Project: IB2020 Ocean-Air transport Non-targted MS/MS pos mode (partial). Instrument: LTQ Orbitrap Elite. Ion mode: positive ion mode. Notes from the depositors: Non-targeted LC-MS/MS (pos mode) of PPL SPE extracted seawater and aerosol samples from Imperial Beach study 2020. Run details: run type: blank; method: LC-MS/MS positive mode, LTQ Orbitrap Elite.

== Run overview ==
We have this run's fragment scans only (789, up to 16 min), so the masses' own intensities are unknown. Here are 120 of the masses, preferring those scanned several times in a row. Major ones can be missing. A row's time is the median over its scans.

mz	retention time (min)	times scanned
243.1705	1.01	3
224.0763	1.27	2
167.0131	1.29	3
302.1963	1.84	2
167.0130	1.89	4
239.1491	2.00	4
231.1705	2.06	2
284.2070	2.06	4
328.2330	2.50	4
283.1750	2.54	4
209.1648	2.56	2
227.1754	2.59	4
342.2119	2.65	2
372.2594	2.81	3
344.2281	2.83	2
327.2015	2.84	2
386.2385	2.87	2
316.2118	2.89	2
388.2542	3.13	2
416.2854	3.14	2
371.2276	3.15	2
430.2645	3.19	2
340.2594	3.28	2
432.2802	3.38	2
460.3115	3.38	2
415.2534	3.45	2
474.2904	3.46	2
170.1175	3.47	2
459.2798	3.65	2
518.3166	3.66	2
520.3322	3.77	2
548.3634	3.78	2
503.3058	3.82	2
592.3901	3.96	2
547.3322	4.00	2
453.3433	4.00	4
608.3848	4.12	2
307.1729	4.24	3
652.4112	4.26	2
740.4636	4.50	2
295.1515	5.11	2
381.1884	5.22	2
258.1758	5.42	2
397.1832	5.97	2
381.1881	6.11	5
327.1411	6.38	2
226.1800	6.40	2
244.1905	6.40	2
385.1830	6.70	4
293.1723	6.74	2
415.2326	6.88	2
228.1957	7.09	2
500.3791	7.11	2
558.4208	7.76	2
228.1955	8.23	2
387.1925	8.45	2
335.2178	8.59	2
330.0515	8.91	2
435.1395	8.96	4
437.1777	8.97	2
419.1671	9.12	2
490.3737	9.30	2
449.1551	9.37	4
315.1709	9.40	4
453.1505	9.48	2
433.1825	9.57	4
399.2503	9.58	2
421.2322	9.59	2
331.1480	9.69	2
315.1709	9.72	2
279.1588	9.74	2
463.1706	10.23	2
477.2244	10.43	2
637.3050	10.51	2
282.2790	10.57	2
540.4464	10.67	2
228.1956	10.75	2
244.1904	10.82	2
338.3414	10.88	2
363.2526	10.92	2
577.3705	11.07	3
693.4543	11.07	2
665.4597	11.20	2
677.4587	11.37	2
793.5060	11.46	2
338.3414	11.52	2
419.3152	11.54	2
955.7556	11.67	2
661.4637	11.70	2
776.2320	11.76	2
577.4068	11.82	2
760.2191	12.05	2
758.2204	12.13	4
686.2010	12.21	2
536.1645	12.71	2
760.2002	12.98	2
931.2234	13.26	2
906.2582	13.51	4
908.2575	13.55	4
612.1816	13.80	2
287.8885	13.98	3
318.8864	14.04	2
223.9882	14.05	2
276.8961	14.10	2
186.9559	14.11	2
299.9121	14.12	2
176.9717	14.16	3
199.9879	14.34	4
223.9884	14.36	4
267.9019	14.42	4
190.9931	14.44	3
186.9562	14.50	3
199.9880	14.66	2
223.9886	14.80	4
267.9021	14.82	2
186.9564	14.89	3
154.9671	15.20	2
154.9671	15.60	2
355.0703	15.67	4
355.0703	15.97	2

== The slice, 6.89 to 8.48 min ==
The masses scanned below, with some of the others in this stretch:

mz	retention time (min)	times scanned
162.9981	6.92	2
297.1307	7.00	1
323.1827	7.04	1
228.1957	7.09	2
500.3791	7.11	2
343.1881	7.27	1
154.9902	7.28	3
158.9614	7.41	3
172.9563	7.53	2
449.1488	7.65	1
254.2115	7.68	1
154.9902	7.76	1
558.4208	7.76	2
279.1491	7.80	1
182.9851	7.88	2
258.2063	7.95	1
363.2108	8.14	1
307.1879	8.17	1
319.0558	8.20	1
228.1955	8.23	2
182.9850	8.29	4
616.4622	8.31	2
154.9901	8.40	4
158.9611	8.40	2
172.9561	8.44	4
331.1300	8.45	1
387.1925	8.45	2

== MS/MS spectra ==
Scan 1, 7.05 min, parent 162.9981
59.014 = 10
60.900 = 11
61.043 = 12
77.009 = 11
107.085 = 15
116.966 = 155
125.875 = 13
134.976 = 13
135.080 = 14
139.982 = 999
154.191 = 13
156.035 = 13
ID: Likely inorganic or metal-containing ion. Confidence 0.80.

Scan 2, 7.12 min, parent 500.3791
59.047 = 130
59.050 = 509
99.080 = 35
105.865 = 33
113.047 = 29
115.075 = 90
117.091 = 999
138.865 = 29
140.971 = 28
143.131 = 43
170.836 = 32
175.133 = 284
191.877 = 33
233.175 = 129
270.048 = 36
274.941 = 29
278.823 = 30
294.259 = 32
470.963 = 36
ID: [M+NH4]+ of C24H50O9; a weak lead is PPG (8), CC(O)COC(C)COC(C)COC(C)COC(C)COC(C)COC(C)COC(C)CO or something close to it. Confidence 0.54. Likely class: Organooxygen compounds. A better scan would help confirm this.
Structure candidates for C24H50O9 [M+NH4]+, most likely first: PPG (8), CC(O)COC(C)COC(C)COC(C)COC(C)COC(C)COC(C)COC(C)CO: 0.17; CC(O)COC(C)COC(C)COC(C)COCC(C)OCC(C)OCC(C)OCC(C)O: 0.03; other: 0.80

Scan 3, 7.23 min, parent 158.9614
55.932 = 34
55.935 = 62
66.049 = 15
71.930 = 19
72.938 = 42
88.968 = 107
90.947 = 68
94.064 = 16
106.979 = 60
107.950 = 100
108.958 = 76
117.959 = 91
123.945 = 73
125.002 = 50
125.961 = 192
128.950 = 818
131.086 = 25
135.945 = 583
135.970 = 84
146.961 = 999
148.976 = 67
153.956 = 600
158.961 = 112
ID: Likely salt cluster ion. Confidence 0.80.

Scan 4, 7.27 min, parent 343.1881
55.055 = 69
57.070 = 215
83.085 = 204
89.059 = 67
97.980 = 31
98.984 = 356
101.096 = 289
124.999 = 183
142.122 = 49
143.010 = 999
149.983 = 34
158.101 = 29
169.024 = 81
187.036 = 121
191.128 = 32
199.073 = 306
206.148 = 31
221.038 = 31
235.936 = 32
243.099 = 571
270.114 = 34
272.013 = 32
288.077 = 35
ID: [M+H]+ of C14H31O7P; best candidate, uncertain: bis(2-butoxyethyl) 2-hydroxyethyl phosphate, CCCCOCCOP(=O)(OCCO)OCCOCCCC. Confidence 0.62. Likely class: Organic phosphoric acids and derivatives.
Structure candidates for C14H31O7P [M+H]+, most likely first: bis(2-butoxyethyl) 2-hydroxyethyl phosphate, CCCCOCCOP(=O)(OCCO)OCCOCCCC: 0.62; CCCCOCCOCCOP(=O)(O)OCCOCCCC (in silico): 0.05; other: 0.33

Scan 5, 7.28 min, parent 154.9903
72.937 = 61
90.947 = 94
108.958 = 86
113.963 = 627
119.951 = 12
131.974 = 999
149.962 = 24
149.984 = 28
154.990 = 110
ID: Likely inorganic or metal-containing ion. Confidence 0.80.

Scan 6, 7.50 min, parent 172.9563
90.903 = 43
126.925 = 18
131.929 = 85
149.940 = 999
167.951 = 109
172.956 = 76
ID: Likely inorganic or metal-containing ion. Confidence 0.80.

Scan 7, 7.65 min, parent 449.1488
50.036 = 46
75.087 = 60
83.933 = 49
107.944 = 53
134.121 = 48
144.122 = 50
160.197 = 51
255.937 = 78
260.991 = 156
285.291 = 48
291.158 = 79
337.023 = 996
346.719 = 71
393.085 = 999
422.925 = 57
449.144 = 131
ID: Mass differences fit C4H8 to 393.085. Best ion formula, uncertain: C19H31O8P2+. A better scan would help confirm this. Confidence 0.71.
Structure candidates for C19H30O8P2 [M+H]+, most likely first: CC(C)(C)c1ccc(OP2(=O)OCC3(COP(=O)(O)OC3)CO2)c(C(C)(C)C)c1: 0.32; other: 0.68

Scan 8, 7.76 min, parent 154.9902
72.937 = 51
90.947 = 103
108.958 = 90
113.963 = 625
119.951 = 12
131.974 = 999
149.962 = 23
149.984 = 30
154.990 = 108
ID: Likely inorganic or metal-containing ion. Confidence 0.80.

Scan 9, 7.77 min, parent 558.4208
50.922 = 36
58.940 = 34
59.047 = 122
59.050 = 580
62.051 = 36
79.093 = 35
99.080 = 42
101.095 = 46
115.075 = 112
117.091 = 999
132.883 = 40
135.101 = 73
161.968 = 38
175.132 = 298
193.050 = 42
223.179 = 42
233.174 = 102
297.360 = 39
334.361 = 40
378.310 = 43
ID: [M+NH4]+ of C27H56O10; best candidate, uncertain: PPG (9), CC(O)COC(C)COC(C)COC(C)COC(C)COC(C)COC(C)COC(C)COC(C)CO. Confidence 0.69. Likely class: Organooxygen compounds.
Structure candidates for C27H56O10 [M+NH4]+, most likely first: PPG (9), CC(O)COC(C)COC(C)COC(C)COC(C)COC(C)COC(C)COC(C)COC(C)CO: 0.69; other: 0.31

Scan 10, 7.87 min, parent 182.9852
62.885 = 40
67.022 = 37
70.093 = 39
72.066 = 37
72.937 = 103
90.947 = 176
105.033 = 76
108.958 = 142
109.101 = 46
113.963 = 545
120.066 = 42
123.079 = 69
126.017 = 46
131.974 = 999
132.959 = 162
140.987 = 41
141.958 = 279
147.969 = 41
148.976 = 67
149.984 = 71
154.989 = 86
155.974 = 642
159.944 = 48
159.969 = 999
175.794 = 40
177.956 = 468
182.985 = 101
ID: Likely inorganic or metal-containing ion. Confidence 0.80.

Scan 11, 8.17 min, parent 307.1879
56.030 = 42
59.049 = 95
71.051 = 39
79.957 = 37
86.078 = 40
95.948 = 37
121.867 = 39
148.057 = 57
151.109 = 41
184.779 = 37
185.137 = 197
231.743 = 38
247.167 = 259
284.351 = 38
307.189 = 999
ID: Mass differences fit C2H4O2 to 247.167. Formula: undetermined. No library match.

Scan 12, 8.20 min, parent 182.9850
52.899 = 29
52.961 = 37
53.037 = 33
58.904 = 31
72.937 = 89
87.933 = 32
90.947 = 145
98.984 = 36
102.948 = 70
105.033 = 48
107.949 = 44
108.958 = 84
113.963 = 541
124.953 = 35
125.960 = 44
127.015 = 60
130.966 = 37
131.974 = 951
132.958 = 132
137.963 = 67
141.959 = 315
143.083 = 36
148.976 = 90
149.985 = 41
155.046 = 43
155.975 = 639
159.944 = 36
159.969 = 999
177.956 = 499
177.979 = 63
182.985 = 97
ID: Likely inorganic or metal-containing ion. Confidence 0.80.

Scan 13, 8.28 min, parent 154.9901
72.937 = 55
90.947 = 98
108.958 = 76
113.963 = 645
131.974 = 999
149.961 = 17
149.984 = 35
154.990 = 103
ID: Likely inorganic or metal-containing ion. Confidence 0.80.

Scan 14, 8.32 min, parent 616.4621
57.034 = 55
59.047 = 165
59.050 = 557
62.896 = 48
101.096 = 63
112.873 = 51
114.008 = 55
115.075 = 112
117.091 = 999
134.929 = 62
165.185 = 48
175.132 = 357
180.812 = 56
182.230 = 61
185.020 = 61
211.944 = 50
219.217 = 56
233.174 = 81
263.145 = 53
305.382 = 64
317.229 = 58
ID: Best ion formula, uncertain: C30H66NO11+. A better scan would help confirm this. Confidence 0.72.
Structure candidates for C30H62O11 [M+NH4]+, most likely first: CCCCCCCCCCOCCOCCOCCOCCOCCOCCOCCOCCOCCOCCO: 0.17; other: 0.83

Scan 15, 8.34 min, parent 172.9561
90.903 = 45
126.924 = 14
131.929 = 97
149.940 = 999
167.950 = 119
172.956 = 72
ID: Likely inorganic or metal-containing ion. Confidence 0.80.

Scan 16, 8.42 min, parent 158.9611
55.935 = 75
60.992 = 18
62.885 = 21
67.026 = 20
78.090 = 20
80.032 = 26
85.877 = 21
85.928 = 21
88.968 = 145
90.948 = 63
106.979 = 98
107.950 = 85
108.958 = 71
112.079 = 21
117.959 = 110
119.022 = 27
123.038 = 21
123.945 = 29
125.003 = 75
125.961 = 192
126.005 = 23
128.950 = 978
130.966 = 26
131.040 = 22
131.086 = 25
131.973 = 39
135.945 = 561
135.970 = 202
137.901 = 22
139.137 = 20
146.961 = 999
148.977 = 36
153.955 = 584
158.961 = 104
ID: Likely inorganic or metal-containing ion. Confidence 0.80.

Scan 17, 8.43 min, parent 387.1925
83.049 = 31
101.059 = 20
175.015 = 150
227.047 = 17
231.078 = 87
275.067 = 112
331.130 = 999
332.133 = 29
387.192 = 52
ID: Mass differences fit C4H8 to 331.130. Candidate ion formulas, none certain: C19H32O6P+, score 0.50; C24H28NaO3+, score 0.08. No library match.

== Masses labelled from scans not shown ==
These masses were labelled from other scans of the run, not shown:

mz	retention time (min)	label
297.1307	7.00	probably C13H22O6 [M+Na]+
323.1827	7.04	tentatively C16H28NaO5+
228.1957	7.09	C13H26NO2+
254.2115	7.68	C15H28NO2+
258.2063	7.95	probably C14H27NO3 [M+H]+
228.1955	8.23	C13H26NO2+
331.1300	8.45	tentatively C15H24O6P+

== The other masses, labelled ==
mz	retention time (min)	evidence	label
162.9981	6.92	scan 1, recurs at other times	probably an inorganic or metal-containing ion (perhaps background, or a peak's tail)
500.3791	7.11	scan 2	tentatively PPG (8) or an isomer, C24H50O9 [M+NH4]+, usually a lab contaminant
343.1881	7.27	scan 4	tentatively bis(2-butoxyethyl) 2-hydroxyethyl phosphate, C14H31O7P [M+H]+, usually a lab contaminant
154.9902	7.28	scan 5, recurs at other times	probably an inorganic or metal-containing ion (perhaps background, or a peak's tail)
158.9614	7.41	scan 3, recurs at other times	probably a salt cluster ion (perhaps background, or a peak's tail)
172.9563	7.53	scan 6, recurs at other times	probably an inorganic or metal-containing ion (perhaps background, or a peak's tail)
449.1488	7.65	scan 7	tentatively C19H31O8P2+
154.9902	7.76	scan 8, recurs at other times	probably an inorganic or metal-containing ion (perhaps background, or a peak's tail)
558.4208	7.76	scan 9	tentatively PPG (9), C27H56O10 [M+NH4]+, usually a lab contaminant
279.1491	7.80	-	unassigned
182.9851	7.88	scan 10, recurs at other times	probably an inorganic or metal-containing ion (perhaps background, or a peak's tail)
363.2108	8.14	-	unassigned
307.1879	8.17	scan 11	unassigned
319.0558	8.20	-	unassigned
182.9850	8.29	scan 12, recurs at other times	probably an inorganic or metal-containing ion (perhaps background, or a peak's tail)
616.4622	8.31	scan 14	tentatively C30H66NO11+
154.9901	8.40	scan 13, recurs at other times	probably an inorganic or metal-containing ion (perhaps background, or a peak's tail)
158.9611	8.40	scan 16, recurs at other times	probably an inorganic or metal-containing ion (perhaps background, or a peak's tail)
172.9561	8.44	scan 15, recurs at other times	probably an inorganic or metal-containing ion (perhaps background, or a peak's tail)
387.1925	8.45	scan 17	unassigned